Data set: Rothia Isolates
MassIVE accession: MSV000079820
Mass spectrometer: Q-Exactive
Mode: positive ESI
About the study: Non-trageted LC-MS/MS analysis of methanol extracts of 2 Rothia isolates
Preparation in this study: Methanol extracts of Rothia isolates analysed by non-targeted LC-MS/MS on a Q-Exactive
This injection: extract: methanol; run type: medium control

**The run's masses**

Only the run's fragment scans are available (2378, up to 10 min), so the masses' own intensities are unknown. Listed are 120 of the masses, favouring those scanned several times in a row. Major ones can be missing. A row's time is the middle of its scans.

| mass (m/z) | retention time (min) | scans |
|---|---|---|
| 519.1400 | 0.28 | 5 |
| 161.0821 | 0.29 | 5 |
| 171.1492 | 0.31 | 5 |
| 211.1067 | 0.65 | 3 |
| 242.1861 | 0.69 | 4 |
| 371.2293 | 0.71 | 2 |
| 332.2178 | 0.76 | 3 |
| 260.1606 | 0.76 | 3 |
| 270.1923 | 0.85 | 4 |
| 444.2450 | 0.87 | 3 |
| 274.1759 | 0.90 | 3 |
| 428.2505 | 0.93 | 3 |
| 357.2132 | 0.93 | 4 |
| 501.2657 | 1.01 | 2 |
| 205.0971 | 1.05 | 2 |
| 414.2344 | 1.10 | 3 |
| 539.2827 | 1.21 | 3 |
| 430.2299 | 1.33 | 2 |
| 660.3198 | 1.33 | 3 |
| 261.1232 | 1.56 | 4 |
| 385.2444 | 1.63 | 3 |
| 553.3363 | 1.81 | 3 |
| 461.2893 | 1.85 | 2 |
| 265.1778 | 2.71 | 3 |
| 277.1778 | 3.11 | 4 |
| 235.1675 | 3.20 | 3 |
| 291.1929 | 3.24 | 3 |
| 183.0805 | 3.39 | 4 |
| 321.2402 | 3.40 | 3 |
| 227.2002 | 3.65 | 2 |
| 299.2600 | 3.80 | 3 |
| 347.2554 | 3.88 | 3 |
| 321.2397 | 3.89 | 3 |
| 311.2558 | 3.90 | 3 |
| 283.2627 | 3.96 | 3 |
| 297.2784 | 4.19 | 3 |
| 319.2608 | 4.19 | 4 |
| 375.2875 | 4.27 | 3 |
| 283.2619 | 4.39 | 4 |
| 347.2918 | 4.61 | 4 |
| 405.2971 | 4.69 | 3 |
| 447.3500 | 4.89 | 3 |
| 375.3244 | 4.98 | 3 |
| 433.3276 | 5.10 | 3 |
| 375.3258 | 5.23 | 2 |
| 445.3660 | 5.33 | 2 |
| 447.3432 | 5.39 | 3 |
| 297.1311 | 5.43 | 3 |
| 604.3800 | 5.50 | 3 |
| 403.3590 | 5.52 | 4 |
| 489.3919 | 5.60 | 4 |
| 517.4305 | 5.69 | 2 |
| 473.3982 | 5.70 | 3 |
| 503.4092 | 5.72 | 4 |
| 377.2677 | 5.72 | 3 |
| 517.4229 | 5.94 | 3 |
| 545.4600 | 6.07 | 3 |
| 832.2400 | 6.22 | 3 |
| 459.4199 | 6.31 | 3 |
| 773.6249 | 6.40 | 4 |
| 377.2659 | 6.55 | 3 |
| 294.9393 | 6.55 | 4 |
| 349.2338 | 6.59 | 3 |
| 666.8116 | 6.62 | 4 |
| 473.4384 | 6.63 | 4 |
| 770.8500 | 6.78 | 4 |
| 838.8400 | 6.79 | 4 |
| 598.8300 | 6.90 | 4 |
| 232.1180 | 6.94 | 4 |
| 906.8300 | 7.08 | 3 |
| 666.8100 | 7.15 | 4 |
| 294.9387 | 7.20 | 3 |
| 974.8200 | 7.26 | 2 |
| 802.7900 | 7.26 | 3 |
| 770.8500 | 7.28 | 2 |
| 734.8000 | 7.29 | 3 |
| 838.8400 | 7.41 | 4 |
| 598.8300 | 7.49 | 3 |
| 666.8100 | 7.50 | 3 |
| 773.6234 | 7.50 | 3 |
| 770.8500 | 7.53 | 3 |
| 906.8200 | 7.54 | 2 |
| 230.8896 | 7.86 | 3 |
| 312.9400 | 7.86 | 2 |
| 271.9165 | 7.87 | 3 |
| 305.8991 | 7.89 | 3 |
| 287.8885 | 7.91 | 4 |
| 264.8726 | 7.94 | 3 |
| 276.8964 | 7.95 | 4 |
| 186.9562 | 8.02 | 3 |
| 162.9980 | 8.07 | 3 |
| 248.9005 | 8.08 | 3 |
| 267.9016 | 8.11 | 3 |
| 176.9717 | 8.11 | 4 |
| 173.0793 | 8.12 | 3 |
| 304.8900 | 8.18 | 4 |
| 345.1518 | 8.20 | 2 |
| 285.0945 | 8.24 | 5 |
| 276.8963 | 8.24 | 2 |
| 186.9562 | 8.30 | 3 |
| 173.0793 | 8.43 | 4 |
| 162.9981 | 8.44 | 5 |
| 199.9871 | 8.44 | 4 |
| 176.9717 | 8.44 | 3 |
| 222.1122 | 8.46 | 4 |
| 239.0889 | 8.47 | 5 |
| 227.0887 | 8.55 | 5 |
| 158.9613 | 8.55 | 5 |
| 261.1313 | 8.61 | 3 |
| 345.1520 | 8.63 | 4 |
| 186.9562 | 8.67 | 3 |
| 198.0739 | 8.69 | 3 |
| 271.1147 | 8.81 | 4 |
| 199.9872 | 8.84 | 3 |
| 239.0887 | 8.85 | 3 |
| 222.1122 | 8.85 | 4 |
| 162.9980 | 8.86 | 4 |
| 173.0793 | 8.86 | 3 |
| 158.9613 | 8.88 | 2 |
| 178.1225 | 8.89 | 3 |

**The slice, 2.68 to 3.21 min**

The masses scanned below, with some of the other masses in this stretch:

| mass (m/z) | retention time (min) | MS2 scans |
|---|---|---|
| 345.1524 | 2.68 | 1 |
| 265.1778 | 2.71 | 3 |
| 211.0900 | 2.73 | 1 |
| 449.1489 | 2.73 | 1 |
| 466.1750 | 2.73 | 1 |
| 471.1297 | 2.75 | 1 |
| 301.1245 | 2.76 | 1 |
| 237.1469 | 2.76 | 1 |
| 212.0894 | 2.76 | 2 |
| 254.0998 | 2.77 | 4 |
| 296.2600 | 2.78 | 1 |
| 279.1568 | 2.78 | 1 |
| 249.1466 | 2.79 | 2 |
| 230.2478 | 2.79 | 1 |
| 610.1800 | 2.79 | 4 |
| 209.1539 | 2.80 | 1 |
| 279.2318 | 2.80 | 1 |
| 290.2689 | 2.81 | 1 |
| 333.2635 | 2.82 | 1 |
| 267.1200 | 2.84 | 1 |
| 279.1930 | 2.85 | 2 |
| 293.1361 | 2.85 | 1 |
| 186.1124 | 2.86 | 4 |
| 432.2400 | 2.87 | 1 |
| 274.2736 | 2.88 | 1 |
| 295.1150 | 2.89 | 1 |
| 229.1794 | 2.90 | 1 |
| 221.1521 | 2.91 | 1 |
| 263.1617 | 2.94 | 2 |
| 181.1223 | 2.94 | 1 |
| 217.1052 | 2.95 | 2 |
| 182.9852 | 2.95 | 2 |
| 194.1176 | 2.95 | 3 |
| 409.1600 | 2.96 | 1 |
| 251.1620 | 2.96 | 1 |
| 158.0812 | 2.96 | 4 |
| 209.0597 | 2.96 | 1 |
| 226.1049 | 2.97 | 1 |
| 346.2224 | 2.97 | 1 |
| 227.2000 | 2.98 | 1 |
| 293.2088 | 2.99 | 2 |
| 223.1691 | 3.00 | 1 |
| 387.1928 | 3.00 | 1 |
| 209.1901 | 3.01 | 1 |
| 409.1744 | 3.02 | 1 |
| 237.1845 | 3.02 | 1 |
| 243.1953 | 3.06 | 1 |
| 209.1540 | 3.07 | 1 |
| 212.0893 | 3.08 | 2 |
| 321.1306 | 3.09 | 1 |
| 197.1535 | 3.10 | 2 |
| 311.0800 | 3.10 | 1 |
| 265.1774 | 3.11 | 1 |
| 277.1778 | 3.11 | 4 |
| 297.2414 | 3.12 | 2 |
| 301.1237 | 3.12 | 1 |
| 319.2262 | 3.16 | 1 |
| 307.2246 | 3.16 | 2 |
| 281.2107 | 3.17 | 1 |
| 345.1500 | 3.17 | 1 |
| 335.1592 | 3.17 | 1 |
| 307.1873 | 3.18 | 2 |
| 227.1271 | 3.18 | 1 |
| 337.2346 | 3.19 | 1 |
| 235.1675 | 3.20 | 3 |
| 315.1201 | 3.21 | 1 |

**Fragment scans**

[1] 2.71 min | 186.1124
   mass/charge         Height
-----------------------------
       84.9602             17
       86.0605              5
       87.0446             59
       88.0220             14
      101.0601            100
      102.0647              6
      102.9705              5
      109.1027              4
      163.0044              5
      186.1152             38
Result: Tentative composition C9H16NO3+. Confidence 0.78.
Fragment ions: 86.0605: C4H8NO+ | 87.0446: C4H7O2+ | 101.0601: C5H9O2+

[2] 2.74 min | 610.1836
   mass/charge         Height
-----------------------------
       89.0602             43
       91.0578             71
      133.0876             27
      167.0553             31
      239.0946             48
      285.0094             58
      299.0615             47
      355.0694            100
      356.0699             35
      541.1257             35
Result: Reads as siloxane background ion. A better scan would help confirm this. Confidence 0.93.

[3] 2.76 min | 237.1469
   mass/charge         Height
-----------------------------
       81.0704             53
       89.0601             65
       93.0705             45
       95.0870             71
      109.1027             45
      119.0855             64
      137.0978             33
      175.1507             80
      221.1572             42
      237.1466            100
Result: Tentative composition C12H22NaO3+. This spectrum alone may not be enough to confirm it.

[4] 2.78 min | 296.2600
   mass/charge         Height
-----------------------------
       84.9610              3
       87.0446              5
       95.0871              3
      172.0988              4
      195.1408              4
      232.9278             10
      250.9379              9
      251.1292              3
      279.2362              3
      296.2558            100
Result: By mass alone: 87.0446 C4H7O2+.

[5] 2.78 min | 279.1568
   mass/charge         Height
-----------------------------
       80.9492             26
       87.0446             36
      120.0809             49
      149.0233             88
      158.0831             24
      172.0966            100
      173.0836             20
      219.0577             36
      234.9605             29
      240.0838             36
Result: By mass alone: 172.0966 C8H14NO3+, 120.0809 C8H10N+, 87.0446 C4H7O2+. Commonly read as 120.0809 (phenylalanine immonium), though other structures fit.

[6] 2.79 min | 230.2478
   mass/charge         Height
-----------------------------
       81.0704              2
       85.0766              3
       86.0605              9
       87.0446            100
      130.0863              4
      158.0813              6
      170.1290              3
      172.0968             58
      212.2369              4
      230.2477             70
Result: Tentative composition C14H32NO+. This spectrum alone may not be enough to confirm it. Much of the strong signal is not assigned to this ion.

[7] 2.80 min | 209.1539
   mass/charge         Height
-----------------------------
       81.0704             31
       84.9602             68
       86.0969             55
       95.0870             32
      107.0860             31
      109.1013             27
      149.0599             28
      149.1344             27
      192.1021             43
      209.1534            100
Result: By mass alone: 109.1013 C8H13+, 107.0860 C8H11+, 86.0969 C5H12N+, 81.0704 C6H9+. Commonly read as 86.0969 (leucine or isoleucine immonium), though other structures fit.

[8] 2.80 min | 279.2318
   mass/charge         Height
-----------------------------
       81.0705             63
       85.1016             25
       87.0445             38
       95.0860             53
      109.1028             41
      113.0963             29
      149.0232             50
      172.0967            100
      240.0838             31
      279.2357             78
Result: By mass alone: 113.0963 C7H13O+, 95.0860 C7H11+, 87.0445 C4H7O2+, 85.1016 C6H13+.

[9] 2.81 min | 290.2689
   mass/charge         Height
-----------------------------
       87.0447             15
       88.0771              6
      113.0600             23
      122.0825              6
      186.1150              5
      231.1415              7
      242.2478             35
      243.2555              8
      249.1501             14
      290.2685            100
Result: Tentative composition C16H36NO3+. Confidence 0.81.
Fragment ions: 87.0447: C4H7O2+ | 113.0600: C6H9O2+ | 242.2478: C15H32NO+ | 290.2685: precursor
Ranked candidates for C16H36NO3 [M]+: 0.37 dodecyl-hydroxy-bis(2-hydroxyethyl)azanium, CCCCCCCCCCCC[N+](O)(CCO)CCO | 0.04 CCCCCCCCCCCC[N+](CO)(CO)CCO (in silico) | 0.59 none of these

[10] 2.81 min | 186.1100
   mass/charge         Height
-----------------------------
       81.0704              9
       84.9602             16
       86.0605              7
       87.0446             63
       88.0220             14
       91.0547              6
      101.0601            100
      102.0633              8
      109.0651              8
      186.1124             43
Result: Not annotated.

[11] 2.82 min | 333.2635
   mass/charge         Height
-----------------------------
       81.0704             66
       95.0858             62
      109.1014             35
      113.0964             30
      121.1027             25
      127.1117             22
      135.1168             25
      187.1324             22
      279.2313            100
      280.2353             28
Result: Ion C18H37O5+, likely [M+H]+ of C18H36O5; structure open. Confidence 0.99. Class: Fatty Acyls.
Fragment ions: 81.0704: C6H9+ | 95.0858: C7H11+ | 109.1014: C8H13+ | 113.0964: C7H13O+ | 127.1117: C8H15O+ | 135.1168: C10H15+ | 187.1324: C10H19O3+ | 279.2313: C18H31O2+
Ranked candidates for C18H36O5 [M+H]+: 0.09 9,11,12-trihydroxyoctadecanoic acid, CCCCCCC(O)C(O)CC(O)CCCCCCCC(=O)O | 0.06 10,11,12-trihydroxyoctadecanoic acid, CCCCCCC(O)C(O)C(O)CCCCCCCCC(=O)O | 0.05 9,10,12-trihydroxyoctadecanoic acid, CCCCCCC(O)CC(O)C(O)CCCCCCCC(=O)O | 0.80 none of these

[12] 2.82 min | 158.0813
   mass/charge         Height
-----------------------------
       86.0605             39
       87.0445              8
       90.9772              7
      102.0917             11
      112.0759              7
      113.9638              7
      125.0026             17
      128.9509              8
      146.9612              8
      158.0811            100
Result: Composition C7H12NO3+; not identified further. May be an in-source fragment.

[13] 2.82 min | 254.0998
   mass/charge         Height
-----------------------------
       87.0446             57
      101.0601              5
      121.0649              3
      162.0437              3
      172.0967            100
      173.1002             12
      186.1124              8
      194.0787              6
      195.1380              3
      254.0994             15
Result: [M+Na]+ of C10H17NO5; best candidate, uncertain: 2-[acetyl(2-acetyloxyethyl)amino]ethyl acetate, CC(=O)OCCN(CCOC(C)=O)C(C)=O. Confidence 0.64. Class: Carboxylic acids and derivatives.
Fragment ions: 87.0446: C4H7O2+ | 101.0601: C5H9O2+ | 172.0967: C8H14NO3+ | 186.1124: C9H16NO3+ | 194.0787: C8H13NNaO3+ | 254.0994: precursor
Ranked candidates for C10H17NO5 [M+Na]+: 0.64 2-[acetyl(2-acetyloxyethyl)amino]ethyl acetate, CC(=O)OCCN(CCOC(C)=O)C(C)=O | 0.36 none of these

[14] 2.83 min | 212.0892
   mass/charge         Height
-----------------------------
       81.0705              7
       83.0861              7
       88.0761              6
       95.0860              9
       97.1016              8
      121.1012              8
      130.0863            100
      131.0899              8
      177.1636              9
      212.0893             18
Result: Ion C8H15NNaO4+, likely [M+Na]+ of C8H15NO4; structure open. Confidence 0.75. Class: Carboxylic acids and derivatives.
Fragment ions: 81.0705: C6H9+ | 83.0861: C6H11+ | 88.0761: C4H10NO+ | 95.0860: C7H11+ | 97.1016: C7H13+ | 130.0863: C6H12NO2+ | 212.0893: precursor
Ranked candidates for C8H15NO4 [M+Na]+: 0.15 CC(=O)OCCN(CCO)C(C)=O (in silico) | 0.85 none of these

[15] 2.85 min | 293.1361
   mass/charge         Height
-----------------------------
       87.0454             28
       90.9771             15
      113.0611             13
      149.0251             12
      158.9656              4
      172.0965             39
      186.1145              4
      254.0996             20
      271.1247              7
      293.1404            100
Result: By mass alone: 172.0965 C8H14NO3+.

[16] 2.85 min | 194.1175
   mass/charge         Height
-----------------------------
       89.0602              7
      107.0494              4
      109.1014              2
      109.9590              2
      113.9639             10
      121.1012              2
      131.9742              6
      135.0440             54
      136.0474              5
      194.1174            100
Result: Composition C11H16NO2+; not identified further. Confidence 0.96.
Fragment ions: 107.0494: C7H7O+ | 135.0440: C8H7O2+ | 194.1174: precursor
Ranked candidates for C11H16NO2 [M]+: 0.12 (4-carboxyphenyl)methyl-trimethylazanium, C[N+](C)(C)Cc1ccc(C(=O)O)cc1 | 0.88 none of these

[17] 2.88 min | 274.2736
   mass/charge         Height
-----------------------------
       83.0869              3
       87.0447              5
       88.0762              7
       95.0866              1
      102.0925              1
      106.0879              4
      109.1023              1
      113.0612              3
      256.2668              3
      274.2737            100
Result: Composition C16H36NO2+; not identified further.

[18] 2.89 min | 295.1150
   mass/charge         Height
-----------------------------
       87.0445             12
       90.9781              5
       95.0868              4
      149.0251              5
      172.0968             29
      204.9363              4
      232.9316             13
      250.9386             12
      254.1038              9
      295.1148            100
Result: Tentative composition C13H20NaO6+. This spectrum alone may not be enough to confirm it.

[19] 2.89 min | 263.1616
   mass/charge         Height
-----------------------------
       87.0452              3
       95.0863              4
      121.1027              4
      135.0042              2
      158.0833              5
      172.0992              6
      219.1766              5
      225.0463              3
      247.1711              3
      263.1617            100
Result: Tentative composition C14H24NaO3+. This spectrum alone may not be enough to confirm it.

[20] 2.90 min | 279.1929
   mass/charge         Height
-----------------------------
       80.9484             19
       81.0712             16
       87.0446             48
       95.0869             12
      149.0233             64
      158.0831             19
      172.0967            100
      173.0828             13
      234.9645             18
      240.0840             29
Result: By mass alone: 87.0446 C4H7O2+.

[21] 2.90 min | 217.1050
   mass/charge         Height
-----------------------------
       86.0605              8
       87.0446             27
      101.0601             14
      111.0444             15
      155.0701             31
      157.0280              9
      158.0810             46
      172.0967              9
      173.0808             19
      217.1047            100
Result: By mass alone: 173.0808 C8H13O4+, 172.0967 C8H14NO3+, 158.0810 C7H12NO3+, 155.0701 C8H11O3+, 86.0605 C4H8NO+.

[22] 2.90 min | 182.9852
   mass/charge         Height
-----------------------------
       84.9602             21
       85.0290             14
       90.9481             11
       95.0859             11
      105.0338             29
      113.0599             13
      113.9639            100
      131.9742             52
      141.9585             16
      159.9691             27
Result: Reads as inorganic or metal-containing ion. Confidence 0.80.

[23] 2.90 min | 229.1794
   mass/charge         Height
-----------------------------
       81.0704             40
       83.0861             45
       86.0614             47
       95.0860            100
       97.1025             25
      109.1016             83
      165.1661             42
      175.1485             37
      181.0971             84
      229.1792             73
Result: Ion C13H25O3+, likely [M+H]+ of C13H24O3; structure open.

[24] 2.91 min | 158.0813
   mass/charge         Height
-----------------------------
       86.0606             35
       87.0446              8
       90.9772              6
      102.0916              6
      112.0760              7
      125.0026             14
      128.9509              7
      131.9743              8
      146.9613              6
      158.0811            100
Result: Composition C7H12NO3+; not identified further. May be an in-source fragment.

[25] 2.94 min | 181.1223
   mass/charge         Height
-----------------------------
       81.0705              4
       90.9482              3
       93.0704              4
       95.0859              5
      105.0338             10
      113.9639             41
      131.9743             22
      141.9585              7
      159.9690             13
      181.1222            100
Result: Tentative composition C11H17O2+. This spectrum alone may not be enough to confirm it.

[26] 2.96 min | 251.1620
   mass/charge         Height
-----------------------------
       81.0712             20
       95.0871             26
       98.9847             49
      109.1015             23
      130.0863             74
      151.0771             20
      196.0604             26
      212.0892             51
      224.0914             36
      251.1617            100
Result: Elutes with scan 23, and together they fit one molecule, C13H24O3, as [M+H]+ there and [M+Na]+ here. So this ion is probably C13H24NaO3+.

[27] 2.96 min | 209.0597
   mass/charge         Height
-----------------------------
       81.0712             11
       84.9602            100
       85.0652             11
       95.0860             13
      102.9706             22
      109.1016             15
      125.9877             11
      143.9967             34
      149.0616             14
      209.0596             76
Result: By mass alone: 95.0860 C7H11+, 85.0652 C5H9O+.

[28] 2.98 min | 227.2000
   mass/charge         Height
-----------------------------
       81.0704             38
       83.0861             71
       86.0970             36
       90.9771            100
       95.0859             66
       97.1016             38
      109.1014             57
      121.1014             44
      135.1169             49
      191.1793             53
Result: Mass differences fit 2 H2O to 191.1793. By mass alone: 109.1014 C8H13+, 97.1016 C7H13+, 95.0859 C7H11+, 83.0861 C6H11+, 81.0704 C6H9+.

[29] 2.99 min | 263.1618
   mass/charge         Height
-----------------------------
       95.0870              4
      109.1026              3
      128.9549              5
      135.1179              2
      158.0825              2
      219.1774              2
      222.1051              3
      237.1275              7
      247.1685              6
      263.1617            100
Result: Tentative composition C14H24NaO3+. This spectrum alone may not be enough to confirm it.

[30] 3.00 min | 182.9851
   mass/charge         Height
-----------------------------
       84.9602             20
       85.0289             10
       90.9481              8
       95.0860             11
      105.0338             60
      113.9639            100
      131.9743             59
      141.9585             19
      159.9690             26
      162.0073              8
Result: Reads as inorganic or metal-containing ion. Confidence 0.80.

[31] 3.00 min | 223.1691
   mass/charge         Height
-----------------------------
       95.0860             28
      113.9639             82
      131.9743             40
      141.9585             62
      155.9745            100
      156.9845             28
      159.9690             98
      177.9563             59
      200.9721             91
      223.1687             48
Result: Tentative composition C14H23O2+. Much of the strong signal is not assigned to this ion.

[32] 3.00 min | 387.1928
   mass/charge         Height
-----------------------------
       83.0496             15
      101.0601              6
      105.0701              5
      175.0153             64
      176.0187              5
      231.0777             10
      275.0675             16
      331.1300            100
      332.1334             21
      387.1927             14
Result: Mass differences fit C4H8 to 331.1300. Tentative formulas, best first: C19H32O6P+, score 0.53; C24H28NaO3+, score 0.10. If right, neutral C19H31O6P, [M+H]+. Assuming C19H32O6P+: fragment formulas: 331.1300 C15H24O6P+, 275.0675 C11H16O6P+, 231.0777 C10H16O4P+, 175.0153 C6H8O4P+, 105.0701 C8H9+, 101.0601 C5H9O2+, 83.0496 C5H7O+.

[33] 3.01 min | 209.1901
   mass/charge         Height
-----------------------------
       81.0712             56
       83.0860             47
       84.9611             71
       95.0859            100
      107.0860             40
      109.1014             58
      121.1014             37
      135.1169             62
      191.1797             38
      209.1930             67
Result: Mass differences fit H2O to 191.1797. By mass alone: 135.1169 C10H15+, 121.1014 C9H13+, 109.1014 C8H13+, 107.0860 C8H11+, 95.0859 C7H11+, 83.0860 C6H11+.

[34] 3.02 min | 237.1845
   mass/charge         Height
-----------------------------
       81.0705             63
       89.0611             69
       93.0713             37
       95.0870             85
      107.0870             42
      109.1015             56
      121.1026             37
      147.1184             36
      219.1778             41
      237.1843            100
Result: Ion C15H25O2+, likely [M+H]+ of C15H24O2; structure open.

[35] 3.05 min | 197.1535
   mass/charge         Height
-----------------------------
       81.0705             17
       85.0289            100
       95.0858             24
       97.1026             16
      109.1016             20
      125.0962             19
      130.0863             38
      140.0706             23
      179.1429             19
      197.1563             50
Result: Composition C12H21O2+; not identified further. Confidence 0.99.
Fragment ions: 81.0705: C6H9+ | 85.0289: C4H5O2+ | 95.0858: C7H11+ | 109.1016: C8H13+ | 125.0962: C8H13O+ | 179.1429: C12H19O+

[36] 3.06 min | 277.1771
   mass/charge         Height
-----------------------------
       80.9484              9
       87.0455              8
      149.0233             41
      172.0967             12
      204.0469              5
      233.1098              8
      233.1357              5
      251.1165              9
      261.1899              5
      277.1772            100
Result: By mass alone: 172.0967 C8H14NO3+.

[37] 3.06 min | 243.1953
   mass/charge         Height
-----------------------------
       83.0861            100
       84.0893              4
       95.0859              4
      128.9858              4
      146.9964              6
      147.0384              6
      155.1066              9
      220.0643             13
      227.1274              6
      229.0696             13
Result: Ion C14H27O3+, likely [M+H]+ of C14H26O3; structure open. Confidence 0.77.
Fragment ions: 83.0861: C6H11+ | 155.1066: C9H15O2+

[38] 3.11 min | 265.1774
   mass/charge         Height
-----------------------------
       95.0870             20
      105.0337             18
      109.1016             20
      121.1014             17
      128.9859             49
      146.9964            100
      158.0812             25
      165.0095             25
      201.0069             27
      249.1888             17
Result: Elutes with scan 37, and together they fit one molecule, C14H26O3, as [M+H]+ there and [M+Na]+ here. Going by this scan only: By mass alone: 109.1016 C8H13+.

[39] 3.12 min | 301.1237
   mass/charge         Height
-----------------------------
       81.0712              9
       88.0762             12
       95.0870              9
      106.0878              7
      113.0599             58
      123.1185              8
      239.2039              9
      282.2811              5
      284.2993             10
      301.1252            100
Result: By mass alone: 113.0599 C6H9O2+, 88.0762 C4H10NO+.

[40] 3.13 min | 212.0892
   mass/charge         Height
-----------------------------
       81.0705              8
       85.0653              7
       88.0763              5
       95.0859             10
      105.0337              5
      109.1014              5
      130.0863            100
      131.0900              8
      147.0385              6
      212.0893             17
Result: Ion C8H15NNaO4+, likely [M+Na]+ of C8H15NO4; structure open. Confidence 0.75.
Fragment ions: 81.0705: C6H9+ | 85.0653: C5H9O+ | 88.0763: C4H10NO+ | 95.0859: C7H11+ | 105.0337: C7H5O+ | 109.1014: C8H13+ | 130.0863: C6H12NO2+ | 212.0893: precursor
Ranked candidates for C8H15NO4 [M+Na]+: 0.15 CC(=O)OCCN(CCO)C(C)=O (in silico) | 0.85 none of these

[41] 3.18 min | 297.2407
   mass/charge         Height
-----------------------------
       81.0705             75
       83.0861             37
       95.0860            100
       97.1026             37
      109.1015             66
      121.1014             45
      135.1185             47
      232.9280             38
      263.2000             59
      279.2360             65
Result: Composition C18H33O3+; not identified further. Confidence 1.00.
Fragment ions: 81.0705: C6H9+ | 83.0861: C6H11+ | 95.0860: C7H11+ | 109.1015: C8H13+ | 121.1014: C9H13+ | 263.2000: C17H27O2+

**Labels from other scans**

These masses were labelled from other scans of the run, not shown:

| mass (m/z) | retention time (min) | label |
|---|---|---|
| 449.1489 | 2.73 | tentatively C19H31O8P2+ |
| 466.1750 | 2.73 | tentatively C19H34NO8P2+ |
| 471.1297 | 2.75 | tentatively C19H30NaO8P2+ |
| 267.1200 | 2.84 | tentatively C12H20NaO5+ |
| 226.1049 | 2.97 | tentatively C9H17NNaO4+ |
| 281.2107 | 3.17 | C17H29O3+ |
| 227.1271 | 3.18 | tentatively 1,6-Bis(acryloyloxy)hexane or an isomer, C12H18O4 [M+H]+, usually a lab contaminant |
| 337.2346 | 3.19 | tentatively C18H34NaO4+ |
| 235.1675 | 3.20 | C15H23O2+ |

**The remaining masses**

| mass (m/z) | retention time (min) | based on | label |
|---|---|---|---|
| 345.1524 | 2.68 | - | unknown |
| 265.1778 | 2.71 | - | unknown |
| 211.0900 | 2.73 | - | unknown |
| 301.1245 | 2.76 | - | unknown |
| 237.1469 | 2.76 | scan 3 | tentatively C12H22NaO3+ |
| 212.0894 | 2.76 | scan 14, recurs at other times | probably C8H15NO4 [M+Na]+ (perhaps background, or a peak's tail) |
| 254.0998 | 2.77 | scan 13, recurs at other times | tentatively 2-[acetyl(2-acetyloxyethyl)amino]ethyl acetate, C10H17NO5 [M+Na]+, usually a lab contaminant (perhaps background, or a peak's tail) |
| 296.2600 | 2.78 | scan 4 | unknown |
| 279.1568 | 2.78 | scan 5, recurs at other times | unknown (perhaps background, or a peak's tail) |
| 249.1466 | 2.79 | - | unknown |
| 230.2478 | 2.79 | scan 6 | tentatively C14H32NO+ (the spectrum may be mixed) |
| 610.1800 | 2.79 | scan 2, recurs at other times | probably a siloxane background ion (perhaps background, or a peak's tail) |
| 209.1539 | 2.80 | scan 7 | unknown |
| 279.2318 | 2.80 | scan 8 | unknown |
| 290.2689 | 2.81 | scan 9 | tentatively C16H36NO3+ |
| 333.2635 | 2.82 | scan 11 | probably C18H36O5 [M+H]+ |
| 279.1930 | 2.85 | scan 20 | unknown |
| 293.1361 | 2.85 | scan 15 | unknown |
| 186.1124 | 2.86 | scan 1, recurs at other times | tentatively C9H16NO3+ (perhaps background, or a peak's tail) |
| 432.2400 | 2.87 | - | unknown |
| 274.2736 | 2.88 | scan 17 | probably C16H36NO2+ |
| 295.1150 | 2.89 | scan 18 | tentatively C13H20NaO6+ |
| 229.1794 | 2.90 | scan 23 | probably C13H24O3 [M+H]+ |
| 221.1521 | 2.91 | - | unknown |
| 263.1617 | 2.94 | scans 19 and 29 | tentatively C14H24NaO3+ |
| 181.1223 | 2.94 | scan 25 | tentatively C11H17O2+ |
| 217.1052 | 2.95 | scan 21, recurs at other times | unknown (perhaps background, or a peak's tail) |
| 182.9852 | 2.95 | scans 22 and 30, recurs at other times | probably an inorganic or metal-containing ion (perhaps background, or a peak's tail) |
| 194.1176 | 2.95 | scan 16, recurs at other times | C11H16NO2+ (perhaps background, or a peak's tail) |
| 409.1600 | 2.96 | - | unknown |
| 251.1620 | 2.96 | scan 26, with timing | probably [M+Na]+ of the molecule that gives 229.1794 (C13H24O3) |
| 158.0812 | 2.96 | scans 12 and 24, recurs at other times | probably C7H12NO3+ (perhaps background, or a peak's tail) |
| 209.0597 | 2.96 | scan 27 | unknown |
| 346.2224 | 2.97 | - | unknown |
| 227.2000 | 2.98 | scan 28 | unknown |
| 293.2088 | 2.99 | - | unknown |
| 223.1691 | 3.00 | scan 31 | tentatively C14H23O2+ (the spectrum may be mixed) |
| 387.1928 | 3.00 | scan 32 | unknown |
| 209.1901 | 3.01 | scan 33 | unknown |
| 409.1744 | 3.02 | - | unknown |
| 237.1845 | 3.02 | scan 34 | probably C15H24O2 [M+H]+ |
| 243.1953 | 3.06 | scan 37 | probably C14H26O3 [M+H]+ |
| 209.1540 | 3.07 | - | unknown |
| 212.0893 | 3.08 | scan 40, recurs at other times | probably C8H15NO4 [M+Na]+ (perhaps background, or a peak's tail) |
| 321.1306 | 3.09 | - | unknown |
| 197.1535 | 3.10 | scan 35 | C12H21O2+ |
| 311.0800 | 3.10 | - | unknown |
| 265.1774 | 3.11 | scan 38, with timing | probably [M+Na]+ of the molecule that gives 243.1953 (C14H26O3) |
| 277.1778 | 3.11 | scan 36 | unknown |
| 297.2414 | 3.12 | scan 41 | C18H33O3+ |
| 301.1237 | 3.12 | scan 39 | unknown |
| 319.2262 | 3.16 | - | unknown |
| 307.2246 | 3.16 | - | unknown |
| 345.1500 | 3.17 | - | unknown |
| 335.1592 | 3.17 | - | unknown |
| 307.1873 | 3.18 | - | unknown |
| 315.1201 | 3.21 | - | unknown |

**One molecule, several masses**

- At 2.90 min, 2 masses probably come from one molecule, C13H24O3: 229.1794 [M+H]+ and 251.1620 [M+Na]+.
- At 3.06 min, 2 masses probably come from one molecule, C14H26O3: 243.1953 [M+H]+ and 265.1774 [M+Na]+.